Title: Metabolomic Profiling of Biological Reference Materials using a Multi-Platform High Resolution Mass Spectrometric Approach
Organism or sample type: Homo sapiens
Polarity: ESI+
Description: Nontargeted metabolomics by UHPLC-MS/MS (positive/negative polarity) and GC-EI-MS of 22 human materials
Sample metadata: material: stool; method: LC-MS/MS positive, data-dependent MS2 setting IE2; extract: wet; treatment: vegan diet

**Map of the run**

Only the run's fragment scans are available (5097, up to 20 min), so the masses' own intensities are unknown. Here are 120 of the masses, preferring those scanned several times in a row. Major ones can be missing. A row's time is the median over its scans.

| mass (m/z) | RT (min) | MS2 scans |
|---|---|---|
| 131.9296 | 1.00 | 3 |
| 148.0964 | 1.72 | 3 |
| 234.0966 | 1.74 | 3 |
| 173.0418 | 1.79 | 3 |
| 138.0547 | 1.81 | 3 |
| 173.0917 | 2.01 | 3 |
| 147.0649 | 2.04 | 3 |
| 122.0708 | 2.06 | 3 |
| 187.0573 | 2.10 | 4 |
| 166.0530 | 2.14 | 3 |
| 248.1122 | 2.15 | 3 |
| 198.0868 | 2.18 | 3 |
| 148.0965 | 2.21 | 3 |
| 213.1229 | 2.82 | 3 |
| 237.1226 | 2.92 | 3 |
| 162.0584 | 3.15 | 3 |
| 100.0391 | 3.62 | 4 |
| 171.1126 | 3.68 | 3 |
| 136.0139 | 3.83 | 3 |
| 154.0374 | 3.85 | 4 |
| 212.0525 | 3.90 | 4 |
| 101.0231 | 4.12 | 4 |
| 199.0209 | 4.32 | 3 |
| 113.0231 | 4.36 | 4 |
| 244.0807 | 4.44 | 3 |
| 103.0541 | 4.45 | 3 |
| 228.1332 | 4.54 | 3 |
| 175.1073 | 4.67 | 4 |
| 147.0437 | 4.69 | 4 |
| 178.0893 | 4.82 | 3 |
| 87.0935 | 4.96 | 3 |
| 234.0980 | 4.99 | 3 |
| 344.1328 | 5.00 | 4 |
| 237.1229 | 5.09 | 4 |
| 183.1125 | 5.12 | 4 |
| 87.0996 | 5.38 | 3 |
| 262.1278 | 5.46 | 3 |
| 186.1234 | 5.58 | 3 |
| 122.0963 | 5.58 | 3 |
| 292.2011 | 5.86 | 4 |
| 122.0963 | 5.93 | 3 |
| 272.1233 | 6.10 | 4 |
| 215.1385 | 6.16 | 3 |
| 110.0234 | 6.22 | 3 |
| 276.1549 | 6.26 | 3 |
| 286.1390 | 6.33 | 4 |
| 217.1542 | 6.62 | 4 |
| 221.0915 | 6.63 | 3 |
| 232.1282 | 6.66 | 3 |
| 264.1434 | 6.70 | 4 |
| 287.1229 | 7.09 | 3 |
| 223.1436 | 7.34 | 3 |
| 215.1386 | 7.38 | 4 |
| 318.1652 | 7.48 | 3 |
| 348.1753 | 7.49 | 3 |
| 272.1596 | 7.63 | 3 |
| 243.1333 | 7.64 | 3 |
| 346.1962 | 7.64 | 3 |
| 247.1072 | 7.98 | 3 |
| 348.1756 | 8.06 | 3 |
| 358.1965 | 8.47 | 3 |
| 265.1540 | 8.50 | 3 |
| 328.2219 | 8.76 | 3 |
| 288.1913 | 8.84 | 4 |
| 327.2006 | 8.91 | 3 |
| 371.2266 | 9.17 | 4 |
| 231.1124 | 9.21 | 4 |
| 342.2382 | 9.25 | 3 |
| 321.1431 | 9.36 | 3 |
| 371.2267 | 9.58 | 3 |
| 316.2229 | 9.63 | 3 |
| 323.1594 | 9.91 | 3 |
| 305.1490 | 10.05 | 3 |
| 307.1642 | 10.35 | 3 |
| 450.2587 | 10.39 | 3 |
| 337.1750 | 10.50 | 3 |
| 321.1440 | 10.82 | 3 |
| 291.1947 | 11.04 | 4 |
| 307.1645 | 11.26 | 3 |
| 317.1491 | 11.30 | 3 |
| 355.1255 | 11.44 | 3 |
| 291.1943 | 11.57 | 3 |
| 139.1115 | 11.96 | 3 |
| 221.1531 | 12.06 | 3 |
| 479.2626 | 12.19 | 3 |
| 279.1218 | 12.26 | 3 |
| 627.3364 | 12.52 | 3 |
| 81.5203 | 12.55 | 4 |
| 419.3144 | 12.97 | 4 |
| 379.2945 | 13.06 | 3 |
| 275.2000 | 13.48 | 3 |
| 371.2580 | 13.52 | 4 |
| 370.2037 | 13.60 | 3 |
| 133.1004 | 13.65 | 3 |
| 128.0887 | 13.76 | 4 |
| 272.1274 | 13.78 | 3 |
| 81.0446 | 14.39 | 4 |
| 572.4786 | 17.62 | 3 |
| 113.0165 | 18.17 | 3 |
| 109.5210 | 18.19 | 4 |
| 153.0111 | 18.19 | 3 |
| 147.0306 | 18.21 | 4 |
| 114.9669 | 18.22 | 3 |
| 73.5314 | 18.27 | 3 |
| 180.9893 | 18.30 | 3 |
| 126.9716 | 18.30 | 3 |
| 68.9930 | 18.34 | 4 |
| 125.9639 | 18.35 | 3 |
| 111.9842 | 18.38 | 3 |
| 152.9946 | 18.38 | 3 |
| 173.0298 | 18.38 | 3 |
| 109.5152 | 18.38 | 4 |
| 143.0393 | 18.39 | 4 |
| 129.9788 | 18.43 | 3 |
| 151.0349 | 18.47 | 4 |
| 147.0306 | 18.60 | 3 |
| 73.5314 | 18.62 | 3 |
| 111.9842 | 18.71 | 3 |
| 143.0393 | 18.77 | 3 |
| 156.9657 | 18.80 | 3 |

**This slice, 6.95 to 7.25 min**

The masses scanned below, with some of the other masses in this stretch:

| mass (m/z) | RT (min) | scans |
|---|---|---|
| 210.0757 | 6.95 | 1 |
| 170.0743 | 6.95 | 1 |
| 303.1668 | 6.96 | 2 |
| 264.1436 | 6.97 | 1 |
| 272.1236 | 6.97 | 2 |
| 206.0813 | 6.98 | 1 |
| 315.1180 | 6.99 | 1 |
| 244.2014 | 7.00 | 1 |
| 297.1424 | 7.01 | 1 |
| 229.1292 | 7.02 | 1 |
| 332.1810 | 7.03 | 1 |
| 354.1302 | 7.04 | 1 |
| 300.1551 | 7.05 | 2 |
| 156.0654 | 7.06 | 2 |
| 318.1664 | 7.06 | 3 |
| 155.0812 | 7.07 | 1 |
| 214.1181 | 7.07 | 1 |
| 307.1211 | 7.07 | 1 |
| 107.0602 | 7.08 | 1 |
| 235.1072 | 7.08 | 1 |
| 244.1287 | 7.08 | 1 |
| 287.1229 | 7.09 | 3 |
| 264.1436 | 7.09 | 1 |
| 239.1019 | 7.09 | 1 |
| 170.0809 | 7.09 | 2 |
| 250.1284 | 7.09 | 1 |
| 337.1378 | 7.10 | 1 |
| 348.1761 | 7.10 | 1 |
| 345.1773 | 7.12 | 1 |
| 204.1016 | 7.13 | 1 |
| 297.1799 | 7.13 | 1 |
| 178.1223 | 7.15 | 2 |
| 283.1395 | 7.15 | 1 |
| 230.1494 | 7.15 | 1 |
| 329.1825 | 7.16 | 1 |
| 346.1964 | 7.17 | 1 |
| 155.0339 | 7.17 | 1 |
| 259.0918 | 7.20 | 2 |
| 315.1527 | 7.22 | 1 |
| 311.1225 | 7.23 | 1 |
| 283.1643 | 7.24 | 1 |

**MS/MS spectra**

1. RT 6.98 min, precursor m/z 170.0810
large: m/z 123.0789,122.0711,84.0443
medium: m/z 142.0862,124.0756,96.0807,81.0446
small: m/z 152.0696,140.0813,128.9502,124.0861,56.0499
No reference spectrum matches. No formula scored well. Neutral losses: CO to 142.0862, CH2O2 to 124.0756, C2H2O3 to 96.0807. By mass alone: 142.0862 C7H12NO2+, 124.0756 C7H10NO+, 122.0711 C6H8N3+, 96.0807 C6H10N+, 84.0443 C4H6NO+. Possible markers: 84.0443 (glutamate or glutamine fragment).

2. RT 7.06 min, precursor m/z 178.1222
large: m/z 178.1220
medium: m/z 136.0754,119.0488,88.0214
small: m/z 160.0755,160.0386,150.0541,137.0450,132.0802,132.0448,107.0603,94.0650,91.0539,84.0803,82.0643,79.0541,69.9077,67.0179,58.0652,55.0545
Likely formula C11H15NO ([M+H]+, ion C11H16NO+).
Chance of each structure for C11H17NO2 [M+H-H2O]+:
0.11 Deterenol, CC(C)NCC(O)c1ccc(O)cc1
0.89 something else
Annotated peaks:
178.1220 = C11H16NO+ (precursor)
136.0754 = C8H10NO+ (loss of C3H6)
132.0802 = C9H10N+ (loss of C2H6O)
119.0488 = C8H7O+ (loss of C3H9N)
94.0650 = C6H8N+ (loss of C5H8O)
91.0539 = C7H7+ (loss of C4H9NO)
84.0803 = C5H10N+ (loss of C6H6O)
82.0643 = C5H8N+ (loss of C6H8O)
79.0541 = C6H7+ (loss of C5H9NO)
67.0179 = C4H3O+
58.0652 = C3H8N+
55.0545 = C4H7+

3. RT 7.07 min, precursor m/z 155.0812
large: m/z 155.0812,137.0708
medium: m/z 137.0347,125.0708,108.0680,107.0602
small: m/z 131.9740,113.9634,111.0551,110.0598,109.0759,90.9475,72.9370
Likely formula C7H10N2O2 ([M+H]+, ion C7H11N2O2+).
Annotated peaks:
155.0812 = C7H11N2O2+ (precursor)
137.0708 = C7H9N2O+ (loss of H2O)
125.0708 = C6H9N2O+ (loss of CH2O)
111.0551 = C5H7N2O+ (loss of C2H4O)
110.0598 = C6H8NO+ (loss of CH3NO)
109.0759 = C6H9N2+ (loss of CH2O2)
108.0680 = C6H8N2+•
107.0602 = C6H7N2+ (loss of CH4O2)

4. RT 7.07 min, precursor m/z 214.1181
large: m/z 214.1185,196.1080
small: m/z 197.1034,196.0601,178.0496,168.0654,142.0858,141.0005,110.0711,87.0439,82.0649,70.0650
Composition C9H16N3O3+; not identified further.
Annotated peaks:
214.1185 = C9H16N3O3+ (precursor)
196.1080 = C9H14N3O2+ (loss of H2O)
168.0654 = C8H10NO3+ (loss of CH6N2)
142.0858 = C7H12NO2+ (loss of C2H4N2O)
110.0711 = C5H8N3+
87.0439 = C4H7O2+

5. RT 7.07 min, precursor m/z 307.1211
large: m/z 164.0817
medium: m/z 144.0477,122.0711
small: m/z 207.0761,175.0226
Likely formula C14H19N4O2S ([M]+, ion C14H19N4O2S+). Likely class: Diazines.
Chance of each structure for C14H19N4O2S [M]+:
0.20 CC(=O)Nc1nc(C)ncc1C[n+]1csc(CCO)c1C (in silico)
0.09 CC(=O)OCCc1sc[n+](Cc2cnc(C)nc2N)c1C
0.03 CC(=O)Nc1ccc(C[n+]2csc(CCO)c2C)c(N)n1
0.68 something else
Annotated peaks:
164.0817 = C8H10N3O+
144.0477 = C6H10NOS+
122.0711 = C6H8N3+

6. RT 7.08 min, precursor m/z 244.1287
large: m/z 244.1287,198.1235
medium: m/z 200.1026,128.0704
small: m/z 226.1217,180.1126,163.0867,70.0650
Composition C10H18N3O4+; not identified further. Likely class: Carboxylic acids and derivatives.
Annotated peaks:
244.1287 = C10H18N3O4+ (precursor)
200.1026 = C8H14N3O3+ (loss of C2H4O)
198.1235 = C9H16N3O2+ (loss of CH2O2)
128.0704 = C6H10NO2+
70.0650 = C4H8N+

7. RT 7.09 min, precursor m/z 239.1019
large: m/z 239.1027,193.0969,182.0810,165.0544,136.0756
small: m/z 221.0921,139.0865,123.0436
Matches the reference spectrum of Gly-Tyr. Formula C11H14N2O4, ion [M+H]+, structure NCC(O)=NC(Cc1ccc(O)cc1)C(=O)O.
Annotated peaks:
239.1027 = C11H15N2O4+ (precursor)
193.0969 = C10H13N2O2+ (loss of CH2O2)
182.0810 = C9H12NO3+ (loss of C2H3NO)
165.0544 = C9H9O3+ (piece *C(Cc1ccc(O)cc1)C(=O)O)
136.0756 = C8H10NO+ tyrosine immonium
123.0436 = C7H7O2+

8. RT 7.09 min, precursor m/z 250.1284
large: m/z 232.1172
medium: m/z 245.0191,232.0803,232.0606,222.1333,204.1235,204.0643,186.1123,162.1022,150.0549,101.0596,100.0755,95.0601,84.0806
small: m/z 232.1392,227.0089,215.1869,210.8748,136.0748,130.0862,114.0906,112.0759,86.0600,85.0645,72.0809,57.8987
Composition C10H20NO6+; not identified further.
Annotated peaks:
232.1172 = C10H18NO5+ (loss of H2O)
222.1333 = C9H20NO5+ (loss of CO)
204.1235 = C9H18NO4+ (loss of CH2O2)
186.1123 = C9H16NO3+ (loss of CH2O2 + H2O)
150.0549 = C8H8NO2+
136.0748 = C8H10NO+
130.0862 = C6H12NO2+
114.0906 = C6H12NO+
112.0759 = C6H10NO+
101.0596 = C5H9O2+
100.0755 = C5H10NO+
86.0600 = C4H8NO+
85.0645 = C5H9O+
84.0806 = C5H10N+
72.0809 = C4H10N+

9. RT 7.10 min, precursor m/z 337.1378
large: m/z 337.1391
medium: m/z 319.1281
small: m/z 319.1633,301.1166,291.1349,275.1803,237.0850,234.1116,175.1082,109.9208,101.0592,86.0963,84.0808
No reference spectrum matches. No formula scored well. Neutral losses: H2O to 319.1281. By mass alone: 101.0592 C5H9O2+.

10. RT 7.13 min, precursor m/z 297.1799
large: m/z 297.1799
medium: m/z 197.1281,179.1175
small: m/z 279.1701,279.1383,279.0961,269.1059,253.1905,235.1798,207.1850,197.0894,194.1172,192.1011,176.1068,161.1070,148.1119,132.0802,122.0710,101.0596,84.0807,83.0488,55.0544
Tentative composition C15H25N2O4+.
Annotated peaks:
297.1799 = C15H25N2O4+ (precursor)
279.1701 = C15H23N2O3+ (loss of H2O)
253.1905 = C14H25N2O2+ (loss of CO2)
235.1798 = C14H23N2O+ (loss of CH2O3)
207.1850 = C13H23N2+ (loss of C2H2O4)
197.1281 = C10H17N2O2+
194.1172 = C11H16NO2+
192.1011 = C11H14NO2+
179.1175 = C10H15N2O+
176.1068 = C11H14NO+
161.1070 = C10H13N2+
148.1119 = C10H14N+
132.0802 = C9H10N+
101.0596 = C5H9O2+
84.0807 = C5H10N+
83.0488 = C5H7O+
55.0544 = C4H7+

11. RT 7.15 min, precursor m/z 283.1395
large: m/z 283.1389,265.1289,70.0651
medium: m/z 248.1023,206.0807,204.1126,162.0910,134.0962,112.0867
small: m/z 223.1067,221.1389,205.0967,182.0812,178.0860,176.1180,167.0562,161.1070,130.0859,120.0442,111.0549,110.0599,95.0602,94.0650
Likely formula C12H18N4O4 ([M+H]+, ion C12H19N4O4+). Likely class: Carboxylic acids and derivatives.
Chance of each structure for C12H18N4O4 [M+H]+:
0.13 N=C(N)NCCCC(C(=O)O)n1c(C=O)ccc1CO (in silico)
0.09 NC(N)=NCCCC(N=Cc1ccc(CO)o1)C(=O)O
0.78 something else
Annotated peaks:
283.1389 = C12H19N4O4+ (precursor)
265.1289 = C12H17N4O3+ (loss of H2O)
248.1023 = C12H14N3O3+ (loss of H2O + NH3)
221.1389 = C11H17N4O+ (loss of CH2O3)
206.0807 = C11H12NO3+ (loss of CH7N3O)
205.0967 = C11H13N2O2+ (loss of CH6N2O2)
204.1126 = C11H14N3O+ (loss of CH5NO3)
176.1180 = C10H14N3+
162.0910 = C10H12NO+
161.1070 = C10H13N2+
134.0962 = C9H12N+
120.0442 = C7H6NO+
112.0867 = C5H10N3+
70.0651 = C4H8N+

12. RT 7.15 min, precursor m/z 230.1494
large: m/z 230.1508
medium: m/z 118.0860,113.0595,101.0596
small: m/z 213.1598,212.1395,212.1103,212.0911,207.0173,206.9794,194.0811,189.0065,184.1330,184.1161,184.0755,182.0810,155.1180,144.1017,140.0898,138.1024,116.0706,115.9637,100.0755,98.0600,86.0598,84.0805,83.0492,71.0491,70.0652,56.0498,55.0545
Likely formula C10H19N3O3 ([M+H]+, ion C10H20N3O3+).
Annotated peaks:
230.1508 = C10H20N3O3+ (precursor)
155.1180 = C8H15N2O+ (loss of C2H5NO2)
138.1024 = C7H12N3+ (loss of C3H8O3)
118.0860 = C5H12NO2+
113.0595 = C6H9O2+
101.0596 = C5H9O2+
100.0755 = C5H10NO+
98.0600 = C5H8NO+
84.0805 = C5H10N+
71.0491 = C4H7O+

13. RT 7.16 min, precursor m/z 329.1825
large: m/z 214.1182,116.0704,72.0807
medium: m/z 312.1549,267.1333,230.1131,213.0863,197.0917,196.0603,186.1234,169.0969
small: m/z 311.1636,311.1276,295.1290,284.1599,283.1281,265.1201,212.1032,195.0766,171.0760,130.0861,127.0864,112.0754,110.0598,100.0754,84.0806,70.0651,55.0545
Likely formula C14H24N4O5 ([M+H]+, ion C14H25N4O5+).
Chance of each structure for C14H24N4O5 [M+H]+:
0.47 Val-Asn-Pro, CC(C)C(N)C(=O)NC(CC(N)=O)C(=O)N1CCCC1C(=O)O
0.53 something else
Annotated peaks:
312.1549 = C14H22N3O5+ (loss of NH3)
284.1599 = C13H22N3O4+ (loss of CH3NO)
267.1333 = C13H19N2O4+ (loss of CH6N2O)
230.1131 = C9H16N3O4+ (loss of C5H9NO)
214.1182 = C9H16N3O3+
213.0863 = C9H13N2O4+
212.1032 = C9H14N3O3+
197.0917 = C9H13N2O3+
196.0603 = C9H10NO4+
195.0766 = C9H11N2O3+
186.1234 = C8H16N3O2+
169.0969 = C8H13N2O2+
130.0861 = C6H12NO2+
127.0864 = C6H11N2O+
116.0704 = C5H10NO2+
100.0754 = C5H10NO+
72.0807 = C4H10N+
70.0651 = C4H8N+

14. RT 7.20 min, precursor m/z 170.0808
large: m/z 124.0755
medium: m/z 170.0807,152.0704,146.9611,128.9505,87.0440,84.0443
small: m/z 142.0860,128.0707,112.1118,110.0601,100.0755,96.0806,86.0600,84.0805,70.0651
Composition C8H12NO3+; not identified further.
Annotated peaks:
170.0807 = C8H12NO3+ (precursor)
152.0704 = C8H10NO2+ (loss of H2O)
142.0860 = C7H12NO2+ (loss of CO)
124.0755 = C7H10NO+ (loss of CH2O2)
110.0601 = C6H8NO+ (loss of C2H4O2)
100.0755 = C5H10NO+ (loss of C3H2O2)
87.0440 = C4H7O2+ (loss of C4H5NO)
86.0600 = C4H8NO+ (loss of C4H4O2)
84.0443 = C4H6NO+ (loss of C4H6O2)

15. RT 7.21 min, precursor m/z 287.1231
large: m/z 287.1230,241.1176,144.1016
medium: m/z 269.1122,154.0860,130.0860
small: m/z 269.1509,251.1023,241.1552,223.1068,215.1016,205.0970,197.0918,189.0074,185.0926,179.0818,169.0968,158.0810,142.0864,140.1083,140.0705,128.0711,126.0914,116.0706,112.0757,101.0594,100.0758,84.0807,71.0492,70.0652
Likely formula C12H18N2O6 ([M+H]+, ion C12H19N2O6+).
Annotated peaks:
287.1230 = C12H19N2O6+ (precursor)
269.1122 = C12H17N2O5+ (loss of H2O)
251.1023 = C12H15N2O4+ (loss of 2 H2O)
241.1176 = C11H17N2O4+ (loss of CH2O2)
223.1068 = C11H15N2O3+ (loss of CH2O2 + H2O)
215.1016 = C9H15N2O4+ (loss of C3H4O2)
205.0970 = C11H13N2O2+
197.0918 = C9H13N2O3+ (loss of C3H6O3)
185.0926 = C8H13N2O3+
169.0968 = C8H13N2O2+
158.0810 = C7H12NO3+
154.0860 = C8H12NO2+
144.1016 = C7H14NO2+
140.0705 = C7H10NO2+
130.0860 = C6H12NO2+
126.0914 = C7H12NO+
112.0757 = C6H10NO+
70.0652 = C4H8N+

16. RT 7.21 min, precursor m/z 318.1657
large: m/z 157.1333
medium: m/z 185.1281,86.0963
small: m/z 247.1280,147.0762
Likely formula C13H23N3O6 ([M+H]+, ion C13H24N3O6+).
Annotated peaks:
185.1281 = C9H17N2O2+
157.1333 = C8H17N2O+
86.0963 = C5H12N+

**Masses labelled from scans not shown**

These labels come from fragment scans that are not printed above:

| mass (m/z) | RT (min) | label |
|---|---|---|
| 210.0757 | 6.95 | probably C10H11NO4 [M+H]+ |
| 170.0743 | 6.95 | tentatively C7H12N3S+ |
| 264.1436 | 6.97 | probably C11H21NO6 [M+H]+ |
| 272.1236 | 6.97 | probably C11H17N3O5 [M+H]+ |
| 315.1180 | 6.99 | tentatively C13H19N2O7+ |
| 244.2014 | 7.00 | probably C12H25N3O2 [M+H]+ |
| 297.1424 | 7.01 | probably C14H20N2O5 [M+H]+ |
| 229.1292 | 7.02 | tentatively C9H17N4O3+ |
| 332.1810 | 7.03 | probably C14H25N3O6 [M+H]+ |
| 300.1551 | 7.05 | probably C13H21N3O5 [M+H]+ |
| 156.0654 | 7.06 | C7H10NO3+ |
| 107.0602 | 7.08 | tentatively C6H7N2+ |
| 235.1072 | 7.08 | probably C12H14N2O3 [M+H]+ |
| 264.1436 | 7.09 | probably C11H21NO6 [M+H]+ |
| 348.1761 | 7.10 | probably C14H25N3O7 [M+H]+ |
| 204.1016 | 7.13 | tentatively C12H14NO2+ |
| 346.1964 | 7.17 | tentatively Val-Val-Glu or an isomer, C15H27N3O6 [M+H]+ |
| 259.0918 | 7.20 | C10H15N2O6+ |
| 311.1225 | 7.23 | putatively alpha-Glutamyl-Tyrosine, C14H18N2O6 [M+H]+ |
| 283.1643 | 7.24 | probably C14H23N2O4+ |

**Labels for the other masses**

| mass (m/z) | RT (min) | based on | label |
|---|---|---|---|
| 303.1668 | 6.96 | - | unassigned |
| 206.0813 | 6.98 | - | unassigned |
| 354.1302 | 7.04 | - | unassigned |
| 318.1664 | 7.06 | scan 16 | probably C13H23N3O6 [M+H]+ |
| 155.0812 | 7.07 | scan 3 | probably C7H10N2O2 [M+H]+ |
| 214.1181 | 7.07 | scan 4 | C9H16N3O3+ |
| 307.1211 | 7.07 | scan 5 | probably C14H19N4O2S [M]+ |
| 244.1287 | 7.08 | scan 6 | C10H18N3O4+ |
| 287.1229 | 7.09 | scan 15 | probably C12H18N2O6 [M+H]+ |
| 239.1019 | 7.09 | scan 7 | putatively Gly-Tyr, C11H14N2O4 [M+H]+ |
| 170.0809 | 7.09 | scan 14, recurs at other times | C8H12NO3+ (perhaps background, or a peak's tail) |
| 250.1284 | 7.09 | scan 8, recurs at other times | C10H20NO6+ (perhaps background, or a peak's tail) |
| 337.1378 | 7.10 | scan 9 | unassigned |
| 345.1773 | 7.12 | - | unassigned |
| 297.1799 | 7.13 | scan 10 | tentatively C15H25N2O4+ |
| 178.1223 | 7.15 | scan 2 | probably C11H15NO [M+H]+ |
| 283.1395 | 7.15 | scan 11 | probably C12H18N4O4 [M+H]+ |
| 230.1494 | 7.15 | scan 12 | probably C10H19N3O3 [M+H]+ |
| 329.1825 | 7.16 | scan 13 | probably C14H24N4O5 [M+H]+ |
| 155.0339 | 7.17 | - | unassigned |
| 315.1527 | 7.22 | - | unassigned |